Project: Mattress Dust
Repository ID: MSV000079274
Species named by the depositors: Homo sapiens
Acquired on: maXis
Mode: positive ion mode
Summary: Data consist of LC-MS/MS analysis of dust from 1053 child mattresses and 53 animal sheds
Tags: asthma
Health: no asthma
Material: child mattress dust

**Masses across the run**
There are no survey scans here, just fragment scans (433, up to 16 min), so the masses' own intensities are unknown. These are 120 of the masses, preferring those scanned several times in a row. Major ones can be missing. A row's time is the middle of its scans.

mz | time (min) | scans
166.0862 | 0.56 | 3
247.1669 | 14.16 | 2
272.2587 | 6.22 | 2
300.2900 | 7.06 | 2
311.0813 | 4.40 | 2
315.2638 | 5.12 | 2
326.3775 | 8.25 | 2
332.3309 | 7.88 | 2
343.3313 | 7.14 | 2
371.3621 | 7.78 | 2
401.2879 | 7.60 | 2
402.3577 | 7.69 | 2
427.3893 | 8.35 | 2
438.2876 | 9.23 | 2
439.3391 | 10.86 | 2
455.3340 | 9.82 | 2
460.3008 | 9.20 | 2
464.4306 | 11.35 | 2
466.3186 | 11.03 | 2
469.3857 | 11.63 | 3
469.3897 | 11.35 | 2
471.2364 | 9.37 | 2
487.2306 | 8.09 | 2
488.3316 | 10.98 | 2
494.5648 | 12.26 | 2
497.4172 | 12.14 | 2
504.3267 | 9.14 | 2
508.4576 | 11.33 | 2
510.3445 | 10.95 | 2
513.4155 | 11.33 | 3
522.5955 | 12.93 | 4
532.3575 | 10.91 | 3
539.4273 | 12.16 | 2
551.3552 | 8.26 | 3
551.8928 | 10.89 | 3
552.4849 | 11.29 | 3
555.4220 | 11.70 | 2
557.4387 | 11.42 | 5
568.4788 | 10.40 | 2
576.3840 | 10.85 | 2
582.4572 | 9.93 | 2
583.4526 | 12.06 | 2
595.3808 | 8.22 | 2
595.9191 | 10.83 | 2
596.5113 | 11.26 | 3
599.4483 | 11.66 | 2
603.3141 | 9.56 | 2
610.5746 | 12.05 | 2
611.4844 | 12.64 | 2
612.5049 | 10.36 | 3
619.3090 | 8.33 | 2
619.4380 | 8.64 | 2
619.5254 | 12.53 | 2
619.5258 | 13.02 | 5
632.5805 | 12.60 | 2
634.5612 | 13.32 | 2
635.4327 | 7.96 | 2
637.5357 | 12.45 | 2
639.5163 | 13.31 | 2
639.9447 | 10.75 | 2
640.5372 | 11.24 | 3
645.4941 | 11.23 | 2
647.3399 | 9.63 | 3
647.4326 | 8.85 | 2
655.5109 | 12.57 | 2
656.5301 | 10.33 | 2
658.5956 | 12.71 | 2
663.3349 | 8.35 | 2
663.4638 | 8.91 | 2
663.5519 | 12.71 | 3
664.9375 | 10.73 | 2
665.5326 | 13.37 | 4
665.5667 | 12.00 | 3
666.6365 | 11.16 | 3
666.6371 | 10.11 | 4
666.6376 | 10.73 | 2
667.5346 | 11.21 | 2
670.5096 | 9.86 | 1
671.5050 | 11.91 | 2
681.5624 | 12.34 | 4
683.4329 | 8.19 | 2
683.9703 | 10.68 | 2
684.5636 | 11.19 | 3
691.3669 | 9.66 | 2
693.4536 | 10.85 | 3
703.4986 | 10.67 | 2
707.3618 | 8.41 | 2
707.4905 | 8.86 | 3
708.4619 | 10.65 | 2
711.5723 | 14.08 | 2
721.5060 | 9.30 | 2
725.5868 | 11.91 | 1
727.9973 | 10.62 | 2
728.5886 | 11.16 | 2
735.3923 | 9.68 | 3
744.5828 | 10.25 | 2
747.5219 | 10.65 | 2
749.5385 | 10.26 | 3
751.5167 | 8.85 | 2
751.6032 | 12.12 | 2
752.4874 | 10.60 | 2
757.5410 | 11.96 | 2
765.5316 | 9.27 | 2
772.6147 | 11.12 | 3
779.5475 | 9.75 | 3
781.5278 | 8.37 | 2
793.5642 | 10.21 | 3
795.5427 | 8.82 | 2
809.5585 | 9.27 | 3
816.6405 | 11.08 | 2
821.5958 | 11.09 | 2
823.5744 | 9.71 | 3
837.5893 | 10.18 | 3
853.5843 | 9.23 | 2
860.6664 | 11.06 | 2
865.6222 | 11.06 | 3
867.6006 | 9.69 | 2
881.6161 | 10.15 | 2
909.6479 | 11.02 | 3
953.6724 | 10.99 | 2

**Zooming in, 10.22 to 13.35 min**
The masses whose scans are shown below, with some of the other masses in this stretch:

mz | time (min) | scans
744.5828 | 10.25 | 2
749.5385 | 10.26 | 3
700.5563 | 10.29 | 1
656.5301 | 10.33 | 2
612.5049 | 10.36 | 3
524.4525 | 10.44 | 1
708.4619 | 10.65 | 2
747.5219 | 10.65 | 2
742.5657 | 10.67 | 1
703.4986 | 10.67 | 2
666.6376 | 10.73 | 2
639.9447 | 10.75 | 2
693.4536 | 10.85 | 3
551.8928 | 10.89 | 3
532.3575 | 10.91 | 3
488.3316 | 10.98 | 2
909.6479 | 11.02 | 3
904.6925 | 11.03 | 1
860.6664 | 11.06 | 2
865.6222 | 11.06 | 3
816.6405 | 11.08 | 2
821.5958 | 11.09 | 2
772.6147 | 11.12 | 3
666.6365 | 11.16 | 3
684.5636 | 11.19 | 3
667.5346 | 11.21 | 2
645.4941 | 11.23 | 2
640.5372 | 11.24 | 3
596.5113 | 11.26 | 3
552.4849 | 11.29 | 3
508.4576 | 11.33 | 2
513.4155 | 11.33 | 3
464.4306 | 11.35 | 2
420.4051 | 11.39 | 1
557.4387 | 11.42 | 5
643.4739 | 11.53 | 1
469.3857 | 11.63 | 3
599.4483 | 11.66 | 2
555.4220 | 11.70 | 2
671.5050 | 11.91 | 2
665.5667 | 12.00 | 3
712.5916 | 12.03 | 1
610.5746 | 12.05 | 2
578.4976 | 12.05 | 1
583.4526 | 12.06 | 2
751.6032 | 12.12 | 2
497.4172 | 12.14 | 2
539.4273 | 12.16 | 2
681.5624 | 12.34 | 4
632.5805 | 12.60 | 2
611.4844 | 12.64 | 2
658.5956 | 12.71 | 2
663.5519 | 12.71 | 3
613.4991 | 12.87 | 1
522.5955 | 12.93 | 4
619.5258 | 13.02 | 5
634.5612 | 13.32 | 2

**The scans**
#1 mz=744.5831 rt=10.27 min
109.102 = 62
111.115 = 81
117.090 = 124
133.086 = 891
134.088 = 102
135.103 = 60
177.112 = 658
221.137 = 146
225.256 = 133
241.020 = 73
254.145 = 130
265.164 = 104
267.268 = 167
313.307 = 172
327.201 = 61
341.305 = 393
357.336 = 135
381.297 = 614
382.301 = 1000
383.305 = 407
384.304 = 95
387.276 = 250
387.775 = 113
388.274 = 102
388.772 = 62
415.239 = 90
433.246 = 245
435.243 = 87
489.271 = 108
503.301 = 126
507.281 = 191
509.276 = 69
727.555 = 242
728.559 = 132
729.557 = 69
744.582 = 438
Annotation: Tentative composition C38H82NO12+.
Assigned peaks:
  109.102 = C8H13+
  111.115 = C8H15+
  117.090 = C6H13O2+
  133.086 = C6H13O3+
  135.103 = C6H15O3+
  177.112 = C8H17O4+
  221.137 = C10H21O5+
  225.256 = C16H33+
  241.020 = C6H9O10+
  265.164 = C12H25O6+
  267.268 = C18H35O+
  313.307 = C20H41O2+
  327.201 = C14H31O8+
  341.305 = C21H41O3+
  357.336 = C22H45O3+
  381.297 = C23H41O4+
  387.276 = C21H39O6+
  503.301 = C22H47O12+
  727.555 = C38H79O12+ loss of NH3
  728.559 = C37H78NO12+ loss of CH4
  744.582 = C38H82NO12+ (precursor)

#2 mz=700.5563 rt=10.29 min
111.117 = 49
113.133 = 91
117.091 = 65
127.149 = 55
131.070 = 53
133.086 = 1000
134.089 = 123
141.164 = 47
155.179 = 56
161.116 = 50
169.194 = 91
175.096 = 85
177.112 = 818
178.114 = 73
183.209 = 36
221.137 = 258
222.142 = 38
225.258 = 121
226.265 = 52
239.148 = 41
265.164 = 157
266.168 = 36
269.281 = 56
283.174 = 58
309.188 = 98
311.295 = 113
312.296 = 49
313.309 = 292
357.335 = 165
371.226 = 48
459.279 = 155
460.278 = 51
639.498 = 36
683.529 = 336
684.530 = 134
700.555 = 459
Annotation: [M+NH4]+ of C36H74O11; a weak lead is CCCCCCCCCCCCCCCCOCCOCCOCCOCCOCCOCCOCCOCCOCCOCCO or something close to it. This scan alone may not settle the call.
Assigned peaks:
  111.117 = C8H15+
  113.133 = C8H17+
  117.091 = C6H13O2+
  127.149 = C9H19+
  131.070 = C6H11O3+
  133.086 = C6H13O3+
  141.164 = C10H21+
  155.179 = C11H23+
  161.116 = C8H17O3+
  169.194 = C12H25+
  175.096 = C8H15O4+
  177.112 = C8H17O4+
  221.137 = C10H21O5+
  225.258 = C16H33+
  239.148 = C10H23O6+
  265.164 = C12H25O6+
  269.281 = C18H37O+
  283.174 = C12H27O7+
  309.188 = C14H29O7+
  311.295 = C20H39O2+
  313.309 = C20H41O2+
  357.335 = C22H45O3+
  459.279 = C20H43O11+
  460.278 = C19H42NO11+
  683.529 = C36H75O11+ loss of NH3
  700.555 = C36H78NO11+ (precursor)
Candidates for C36H74O11 [M+NH4]+, with the chance of each:
  CCCCCCCCCCCCCCCCOCCOCCOCCOCCOCCOCCOCCOCCOCCOCCO: 0.39
  none of these: 0.61

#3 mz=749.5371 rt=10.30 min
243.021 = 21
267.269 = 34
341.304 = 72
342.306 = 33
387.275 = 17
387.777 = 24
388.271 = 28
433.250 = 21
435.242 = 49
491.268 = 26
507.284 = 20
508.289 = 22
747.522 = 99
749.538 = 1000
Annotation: Tentative composition C38H78NaO12+. Another ion of the same compound would help confirm this.

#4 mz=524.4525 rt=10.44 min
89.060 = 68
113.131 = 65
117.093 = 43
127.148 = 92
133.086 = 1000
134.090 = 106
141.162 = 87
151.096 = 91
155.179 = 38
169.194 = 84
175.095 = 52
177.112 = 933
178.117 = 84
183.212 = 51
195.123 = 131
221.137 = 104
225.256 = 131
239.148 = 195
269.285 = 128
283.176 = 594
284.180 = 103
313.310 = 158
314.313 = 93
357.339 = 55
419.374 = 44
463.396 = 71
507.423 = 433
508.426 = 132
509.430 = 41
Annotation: [M+NH4]+ of C28H58O7; a weak lead is CCCCCCCCCCCCCCCCOCCOCCOCCOCCOCCOCCO or something close to it. Class: Organooxygen compounds.
Assigned peaks:
  113.131 = C8H17+
  127.148 = C9H19+
  141.162 = C10H21+
  151.096 = C6H15O4+
  169.194 = C12H25+
  175.095 = C8H15O4+
  183.212 = C13H27+
  195.123 = C8H19O5+
  225.256 = C16H33+
  239.148 = C10H23O6+
  269.285 = C18H37O+
  283.176 = C12H27O7+
  419.374 = C24H51O5+
  463.396 = C26H55O6+ loss of C2H7NO
  507.423 = C28H59O7+ loss of NH3
Candidates for C28H58O7 [M+NH4]+, with the chance of each:
  CCCCCCCCCCCCCCCCOCCOCCOCCOCCOCCOCCO: 0.41
  none of these: 0.59

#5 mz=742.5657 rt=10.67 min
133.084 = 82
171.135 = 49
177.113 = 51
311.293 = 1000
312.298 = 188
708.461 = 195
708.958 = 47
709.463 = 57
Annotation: Tentative composition C38H80NO12+. Another ion of the same compound would help confirm this.
Assigned peaks:
  177.113 = C8H17O4+
  311.293 = C20H39O2+

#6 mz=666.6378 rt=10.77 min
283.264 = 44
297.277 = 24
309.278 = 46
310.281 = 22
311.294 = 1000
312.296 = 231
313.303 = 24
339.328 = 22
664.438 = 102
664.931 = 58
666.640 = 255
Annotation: Tentative composition C42H84NO4+.
Assigned peaks:
  283.264 = C18H35O2+
  309.278 = C20H37O2+
  311.294 = C20H39O2+
  666.640 = C42H84NO4+ (precursor)

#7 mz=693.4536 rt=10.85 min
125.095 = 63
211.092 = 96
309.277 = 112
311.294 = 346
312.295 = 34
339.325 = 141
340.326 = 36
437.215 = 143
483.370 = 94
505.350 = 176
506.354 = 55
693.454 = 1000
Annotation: Tentative composition C37H66NaO10+.
Assigned peaks:
  211.092 = C9H16NaO4+
  311.294 = C20H39O2+
  339.325 = C22H43O2+
  437.215 = C21H34NaO8+
  693.454 = C37H66NaO10+ (precursor)

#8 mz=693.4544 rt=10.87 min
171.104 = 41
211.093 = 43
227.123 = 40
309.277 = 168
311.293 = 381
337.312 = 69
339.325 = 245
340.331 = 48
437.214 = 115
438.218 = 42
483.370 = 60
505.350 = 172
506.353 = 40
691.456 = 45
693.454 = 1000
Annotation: Tentative composition C37H66NaO10+.
Assigned peaks:
  211.093 = C9H16NaO4+
  227.123 = C10H20NaO4+
  311.293 = C20H39O2+
  337.312 = C22H41O2+
  339.325 = C22H43O2+
  437.214 = C21H34NaO8+
  693.454 = C37H66NaO10+ (precursor)

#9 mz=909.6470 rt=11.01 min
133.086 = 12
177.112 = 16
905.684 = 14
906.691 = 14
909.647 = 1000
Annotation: Ion C46H94NaO15+, likely [M+Na]+ of C46H94O15; structure open. Another ion of the same compound would help confirm this.
Assigned peaks:
  133.086 = C6H13O3+
  177.112 = C8H17O4+
  909.647 = C46H94NaO15+ (precursor)

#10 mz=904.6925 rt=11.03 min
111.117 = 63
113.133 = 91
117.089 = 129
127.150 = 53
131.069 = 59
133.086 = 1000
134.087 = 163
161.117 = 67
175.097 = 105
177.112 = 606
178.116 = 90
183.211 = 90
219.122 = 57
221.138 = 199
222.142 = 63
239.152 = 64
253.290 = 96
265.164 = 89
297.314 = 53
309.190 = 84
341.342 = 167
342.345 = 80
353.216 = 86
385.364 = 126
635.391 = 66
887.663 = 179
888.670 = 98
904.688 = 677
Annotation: Elutes with scan 9, and together they fit one molecule, C46H94O15, as [M+Na]+ there and [M+NH4]+ here. [M+NH4]+ of C46H94O15; a weak lead is CCCCCCCCCCCCCCCCCCOCCOCCOCCOCCOCCOCCOCCOCCOCCOCCOCCOCCOCCOCCO or something close to it.
Assigned peaks:
  111.117 = C8H15+
  113.133 = C8H17+
  131.069 = C6H11O3+
  133.086 = C6H13O3+
  161.117 = C8H17O3+
  175.097 = C8H15O4+
  177.112 = C8H17O4+
  183.211 = C13H27+
  219.122 = C10H19O5+
  221.138 = C10H21O5+
  253.290 = C18H37+
  265.164 = C12H25O6+
  297.314 = C20H41O+
  309.190 = C14H29O7+
  341.342 = C22H45O2+
  353.216 = C16H33O8+
  385.364 = C24H49O3+
  635.391 = C28H59O15+
  887.663 = C46H95O15+ loss of NH3
  888.670 = C45H94NO15+ loss of CH4
  904.688 = C46H98NO15+ (precursor)
Candidates for C46H94O15 [M+NH4]+, with the chance of each:
  CCCCCCCCCCCCCCCCCCOCCOCCOCCOCCOCCOCCOCCOCCOCCOCCOCCOCCOCCOCCO: 0.35
  none of these: 0.65

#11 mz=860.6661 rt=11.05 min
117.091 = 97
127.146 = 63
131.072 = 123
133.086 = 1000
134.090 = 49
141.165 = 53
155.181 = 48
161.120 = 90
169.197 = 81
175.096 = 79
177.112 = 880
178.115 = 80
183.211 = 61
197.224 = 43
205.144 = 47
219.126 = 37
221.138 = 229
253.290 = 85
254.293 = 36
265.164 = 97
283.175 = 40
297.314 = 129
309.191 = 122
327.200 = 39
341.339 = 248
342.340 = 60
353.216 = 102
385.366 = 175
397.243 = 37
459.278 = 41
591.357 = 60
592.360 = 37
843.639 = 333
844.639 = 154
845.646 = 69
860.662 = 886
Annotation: Ion C44H94NO14+, likely [M+NH4]+ of C44H90O14; structure open.
Assigned peaks:
  117.091 = C6H13O2+
  127.146 = C9H19+
  133.086 = C6H13O3+
  141.165 = C10H21+
  155.181 = C11H23+
  169.197 = C12H25+
  175.096 = C8H15O4+
  177.112 = C8H17O4+
  183.211 = C13H27+
  197.224 = C14H29+
  205.144 = C10H21O4+
  221.138 = C10H21O5+
  253.290 = C18H37+
  265.164 = C12H25O6+
  297.314 = C20H41O+
  309.191 = C14H29O7+
  341.339 = C22H45O2+
  353.216 = C16H33O8+
  385.366 = C24H49O3+
  591.357 = C26H55O14+
  843.639 = C44H91O14+ loss of NH3
  844.639 = C43H90NO14+ loss of CH4
  860.662 = C44H94NO14+ (precursor)
Candidates for C44H90O14 [M+NH4]+, with the chance of each:
  CCCCCCCCCCCCCCCCCCOCCOCCOCCOCCOCCOCCOCCOCCOCCOCCOCCOCCOCCO: 0.33
  none of these: 0.67

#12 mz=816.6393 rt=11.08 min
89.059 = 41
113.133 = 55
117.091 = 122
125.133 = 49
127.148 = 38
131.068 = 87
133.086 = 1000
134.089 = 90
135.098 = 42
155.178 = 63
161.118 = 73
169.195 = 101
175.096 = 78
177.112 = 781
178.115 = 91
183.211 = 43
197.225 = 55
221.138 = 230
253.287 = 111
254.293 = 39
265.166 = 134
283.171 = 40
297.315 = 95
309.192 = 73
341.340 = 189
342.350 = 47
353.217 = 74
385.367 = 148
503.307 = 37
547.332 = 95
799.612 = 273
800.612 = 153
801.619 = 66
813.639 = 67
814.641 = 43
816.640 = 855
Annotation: [M+NH4]+ of C42H86O13; a weak lead is CCCCCCCCCCCCCCCCCCOCCOCCOCCOCCOCCOCCOCCOCCOCCOCCOCCOCCO or something close to it.
Assigned peaks:
  89.059 = C4H9O2+
  113.133 = C8H17+
  117.091 = C6H13O2+
  125.133 = C9H17+
  133.086 = C6H13O3+
  155.178 = C11H23+
  161.118 = C8H17O3+
  169.195 = C12H25+
  175.096 = C8H15O4+
  177.112 = C8H17O4+
  183.211 = C13H27+
  197.225 = C14H29+
  221.138 = C10H21O5+
  253.287 = C18H37+
  265.166 = C12H25O6+
  283.171 = C19H23O2+
  297.315 = C20H41O+
  309.192 = C14H29O7+
  341.340 = C22H45O2+
  353.217 = C16H33O8+
  385.367 = C24H49O3+
  547.332 = C24H51O13+
  799.612 = C42H87O13+ loss of NH3
  800.612 = C41H86NO13+ loss of CH4
  816.640 = C42H90NO13+ (precursor)
Candidates for C42H86O13 [M+NH4]+, with the chance of each:
  CCCCCCCCCCCCCCCCCCOCCOCCOCCOCCOCCOCCOCCOCCOCCOCCOCCOCCO: 0.40
  CC(CCC(COCCOCCOCCOCCOCCOCCOCCOCCOCCOCCOCCOCCO)C(C)CC(C)(C)C)CC(C)(C)C: 0.03
  none of these: 0.57

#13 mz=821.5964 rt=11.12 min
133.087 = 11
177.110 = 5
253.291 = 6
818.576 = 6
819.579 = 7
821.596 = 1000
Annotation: Appears at about the same time as scan 12, and together they fit one molecule, C42H86O13, as [M+NH4]+ there and [M+Na]+ here. [M+Na]+ of C42H86O13; a weak lead is CCCCCCCCCCCCCCCCCCOCCOCCOCCOCCOCCOCCOCCOCCOCCOCCOCCOCCO or something close to it. Another ion of the same compound would help confirm this.
Assigned peaks:
  133.087 = C6H13O3+
  177.110 = C8H17O4+
  253.291 = C18H37+
  821.596 = C42H86NaO13+ (precursor)

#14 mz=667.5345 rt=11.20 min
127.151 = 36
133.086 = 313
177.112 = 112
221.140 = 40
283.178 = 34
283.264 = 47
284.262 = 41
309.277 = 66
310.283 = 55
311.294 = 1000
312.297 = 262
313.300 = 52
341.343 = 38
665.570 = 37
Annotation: Ion formula C36H75O10+; adduct and structure open. Another ion of the same compound would help confirm this.
Assigned peaks:
  283.264 = C18H35O2+
  309.277 = C20H37O2+
  311.294 = C20H39O2+

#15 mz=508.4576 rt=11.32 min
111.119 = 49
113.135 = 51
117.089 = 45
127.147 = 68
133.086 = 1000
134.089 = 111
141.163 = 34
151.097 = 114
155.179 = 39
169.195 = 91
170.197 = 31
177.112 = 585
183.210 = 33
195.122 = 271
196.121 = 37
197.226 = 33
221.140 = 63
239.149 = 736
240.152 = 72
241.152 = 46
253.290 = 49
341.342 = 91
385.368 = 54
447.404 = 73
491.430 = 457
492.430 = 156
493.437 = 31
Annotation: Ion C28H62NO6+, likely [M+NH4]+ of C28H58O6; structure open. Class: Organooxygen compounds.
Assigned peaks:
  117.089 = C6H13O2+
  127.147 = C9H19+
  151.097 = C6H15O4+
  169.195 = C12H25+
  195.122 = C8H19O5+
  239.149 = C10H23O6+
  253.290 = C18H37+
  447.404 = C26H55O5+ loss of C2H7NO
  491.430 = C28H59O6+ loss of NH3
  492.430 = C27H58NO6+ loss of CH4
Candidates for C28H58O6 [M+NH4]+, with the chance of each:
  2-[2-[2-[2-(2-octadecoxyethoxy)ethoxy]ethoxy]ethoxy]ethanol, CCCCCCCCCCCCCCCCCCOCCOCCOCCOCCOCCO: 0.44
  none of these: 0.56

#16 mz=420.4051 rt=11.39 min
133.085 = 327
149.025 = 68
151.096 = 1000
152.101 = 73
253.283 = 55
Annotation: Ion C24H54NO4+, likely [M+NH4]+ of C24H50O4; structure open. Class: Organooxygen compounds.
Assigned peaks:
  151.096 = C6H15O4+
Candidates for C24H50O4 [M+NH4]+, with the chance of each:
  2-[2-(2-octadecoxyethoxy)ethoxy]ethanol, CCCCCCCCCCCCCCCCCCOCCOCCOCCO: 0.38
  none of these: 0.62

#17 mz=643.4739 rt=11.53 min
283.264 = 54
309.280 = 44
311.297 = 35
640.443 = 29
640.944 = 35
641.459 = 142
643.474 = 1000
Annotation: Candidate ion formulas, none certain: C43H63O4+, score 0.10.

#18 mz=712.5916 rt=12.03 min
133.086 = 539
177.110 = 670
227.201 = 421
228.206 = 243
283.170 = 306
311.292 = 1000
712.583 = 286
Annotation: Candidate ion formulas, none certain: C45H78NO5+, score 0.19.

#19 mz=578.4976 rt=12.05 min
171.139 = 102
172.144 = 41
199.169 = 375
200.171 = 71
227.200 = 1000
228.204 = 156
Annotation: Candidate ion formulas, none certain: C32H68NO7+, score 0.85. If C32H68NO7+: peaks explained: 227.200 C14H27O2+, 199.169 C12H23O2+, 171.139 C10H19O2+.

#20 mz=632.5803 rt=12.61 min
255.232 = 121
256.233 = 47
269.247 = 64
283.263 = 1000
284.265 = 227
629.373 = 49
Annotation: Tentative composition C37H78NO6+.
Assigned peaks:
  255.232 = C16H31O2+
  269.247 = C17H33O2+
  283.263 = C18H35O2+
Candidates for C37H74O6 [M+NH4]+, with the chance of each:
  CCCCCCCCCCCCCCCC(=O)OCCOCCOCCOCCOCCCCCCCCCCCCC: 0.27
  none of these: 0.73

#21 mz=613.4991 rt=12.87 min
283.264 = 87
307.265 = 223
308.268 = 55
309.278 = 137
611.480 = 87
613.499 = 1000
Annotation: Candidate ion formulas, none certain: C43H65O2+, score 0.27.

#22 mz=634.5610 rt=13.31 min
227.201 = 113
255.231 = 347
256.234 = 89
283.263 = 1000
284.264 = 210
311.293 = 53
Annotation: Tentative composition C36H76NO7+.
Assigned peaks:
  227.201 = C14H27O2+
  255.231 = C16H31O2+
  283.263 = C18H35O2+
  311.293 = C20H39O2+
Candidates for C36H72O7 [M+NH4]+, with the chance of each:
  CCCCCCCCCCCCCCCC(=O)OCCOCCOCCOCCOCCOCCCCCCCCCC: 0.42
  none of these: 0.58

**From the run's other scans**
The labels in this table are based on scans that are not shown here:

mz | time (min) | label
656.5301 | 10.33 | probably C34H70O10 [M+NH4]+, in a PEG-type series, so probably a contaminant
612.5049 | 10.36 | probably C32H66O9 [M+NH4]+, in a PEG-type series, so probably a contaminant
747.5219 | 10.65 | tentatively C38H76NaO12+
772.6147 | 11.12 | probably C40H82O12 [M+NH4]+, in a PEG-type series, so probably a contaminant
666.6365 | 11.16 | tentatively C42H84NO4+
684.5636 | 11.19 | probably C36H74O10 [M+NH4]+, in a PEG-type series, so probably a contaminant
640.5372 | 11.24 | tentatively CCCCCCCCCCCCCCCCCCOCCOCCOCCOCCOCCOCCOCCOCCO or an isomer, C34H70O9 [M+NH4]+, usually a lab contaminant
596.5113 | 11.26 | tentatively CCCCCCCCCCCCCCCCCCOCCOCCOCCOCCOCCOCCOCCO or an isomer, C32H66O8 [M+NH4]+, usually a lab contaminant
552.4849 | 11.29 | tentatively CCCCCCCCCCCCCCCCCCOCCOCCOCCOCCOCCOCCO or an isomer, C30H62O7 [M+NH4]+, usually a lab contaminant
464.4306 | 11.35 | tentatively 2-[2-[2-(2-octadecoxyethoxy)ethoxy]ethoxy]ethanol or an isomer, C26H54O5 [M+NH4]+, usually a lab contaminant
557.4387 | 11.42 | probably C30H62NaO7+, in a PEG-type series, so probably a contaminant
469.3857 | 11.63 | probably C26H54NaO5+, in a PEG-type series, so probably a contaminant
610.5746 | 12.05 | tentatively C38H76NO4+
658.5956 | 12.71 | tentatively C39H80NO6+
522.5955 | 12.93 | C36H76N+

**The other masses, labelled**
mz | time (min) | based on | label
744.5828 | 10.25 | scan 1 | tentatively C38H82NO12+, in a PEG-type series, so probably a contaminant
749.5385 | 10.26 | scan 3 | tentatively C38H78NaO12+
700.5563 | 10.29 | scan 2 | tentatively CCCCCCCCCCCCCCCCOCCOCCOCCOCCOCCOCCOCCOCCOCCOCCO or an isomer, C36H74O11 [M+NH4]+, usually a lab contaminant
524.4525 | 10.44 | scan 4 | tentatively CCCCCCCCCCCCCCCCOCCOCCOCCOCCOCCOCCO or an isomer, C28H58O7 [M+NH4]+, usually a lab contaminant
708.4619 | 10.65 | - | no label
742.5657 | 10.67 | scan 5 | tentatively C38H80NO12+
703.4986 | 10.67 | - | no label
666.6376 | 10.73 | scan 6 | tentatively C42H84NO4+
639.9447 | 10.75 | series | likely a PEG-type polymer or detergent, in a series with steps of C2H4O
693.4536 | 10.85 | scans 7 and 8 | tentatively C37H66NaO10+
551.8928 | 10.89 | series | likely a PEG-type polymer or detergent, in a series with steps of C2H4O
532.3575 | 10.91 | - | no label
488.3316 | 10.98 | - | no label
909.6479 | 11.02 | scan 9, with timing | probably [M+Na]+ of the molecule that gives 904.6925 (C46H94O15), usually a lab contaminant
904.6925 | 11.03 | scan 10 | tentatively CCCCCCCCCCCCCCCCCCOCCOCCOCCOCCOCCOCCOCCOCCOCCOCCOCCOCCOCCOCCO or an isomer, C46H94O15 [M+NH4]+, usually a lab contaminant
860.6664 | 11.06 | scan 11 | probably C44H90O14 [M+NH4]+, in a PEG-type series, so probably a contaminant
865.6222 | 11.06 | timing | probably [M+Na]+ of the molecule that gives 860.6664 (C44H90O14), in a PEG-type series, so probably a contaminant
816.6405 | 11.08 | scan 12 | tentatively CCCCCCCCCCCCCCCCCCOCCOCCOCCOCCOCCOCCOCCOCCOCCOCCOCCOCCO or an isomer, C42H86O13 [M+NH4]+, usually a lab contaminant
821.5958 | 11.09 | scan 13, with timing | probably [M+Na]+ of the molecule that gives 816.6405 (C42H86O13), usually a lab contaminant
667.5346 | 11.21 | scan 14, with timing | probably [M+H]+ of the molecule that gives 684.5636 (C36H74O10), in a PEG-type series, so probably a contaminant
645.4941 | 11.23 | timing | probably [M+Na]+ of the molecule that gives 640.5372 (tentatively CCCCCCCCCCCCCCCCCCOCCOCCOCCOCCOCCOCCOCCOCCO or an isomer), usually a lab contaminant
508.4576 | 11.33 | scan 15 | probably C28H58O6 [M+NH4]+, in a PEG-type series, so probably a contaminant
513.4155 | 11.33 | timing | probably [M+Na]+ of the molecule that gives 508.4576 (C28H58O6), in a PEG-type series, so probably a contaminant
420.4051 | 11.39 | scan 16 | probably C24H50O4 [M+NH4]+, in a PEG-type series, so probably a contaminant
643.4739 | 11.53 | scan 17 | no label
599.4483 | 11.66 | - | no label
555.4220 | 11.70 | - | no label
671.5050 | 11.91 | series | likely a PEG-type polymer or detergent, in a series with steps of C2H4O
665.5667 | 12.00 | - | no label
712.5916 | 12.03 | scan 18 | no label
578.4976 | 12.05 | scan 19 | no label
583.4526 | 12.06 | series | likely a PEG-type polymer or detergent, in a series with steps of C2H4O
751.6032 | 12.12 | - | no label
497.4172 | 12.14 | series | likely a PEG-type polymer or detergent, in a series with steps of C2H4O
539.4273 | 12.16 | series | likely a PEG-type polymer or detergent, in a series with steps of C2H4O
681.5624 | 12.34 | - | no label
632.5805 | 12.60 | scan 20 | tentatively C37H78NO6+
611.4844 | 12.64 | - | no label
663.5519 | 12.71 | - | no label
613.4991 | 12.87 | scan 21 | no label
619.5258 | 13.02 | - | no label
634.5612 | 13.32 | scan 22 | tentatively C36H76NO7+

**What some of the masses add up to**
- At 11.03 min, 2 masses probably come from one molecule, tentatively CCCCCCCCCCCCCCCCCCOCCOCCOCCOCCOCCOCCOCCOCCOCCOCCOCCOCCOCCOCCO or an isomer (C46H94O15), usually a lab contaminant: 904.6925 [M+NH4]+ and 909.6479 [M+Na]+.
- At 11.06 min, 2 masses probably come from one molecule, C44H90O14, in a PEG-type series, so probably a contaminant: 860.6664 [M+NH4]+ and 865.6222 [M+Na]+.
- At 11.08 min, 2 masses probably come from one molecule, tentatively CCCCCCCCCCCCCCCCCCOCCOCCOCCOCCOCCOCCOCCOCCOCCOCCOCCOCCO or an isomer (C42H86O13), usually a lab contaminant: 816.6405 [M+NH4]+ and 821.5958 [M+Na]+.
- At 11.19 min, 2 masses probably come from one molecule, C36H74O10, in a PEG-type series, so probably a contaminant: 684.5636 [M+NH4]+ and 667.5346 [M+H]+.
- At 11.24 min, 2 masses probably come from one molecule, tentatively CCCCCCCCCCCCCCCCCCOCCOCCOCCOCCOCCOCCOCCOCCO or an isomer (C34H70O9), usually a lab contaminant: 640.5372 [M+NH4]+ and 645.4941 [M+Na]+.
- At 11.33 min, 2 masses probably come from one molecule, C28H58O6, in a PEG-type series, so probably a contaminant: 508.4576 [M+NH4]+ and 513.4155 [M+Na]+.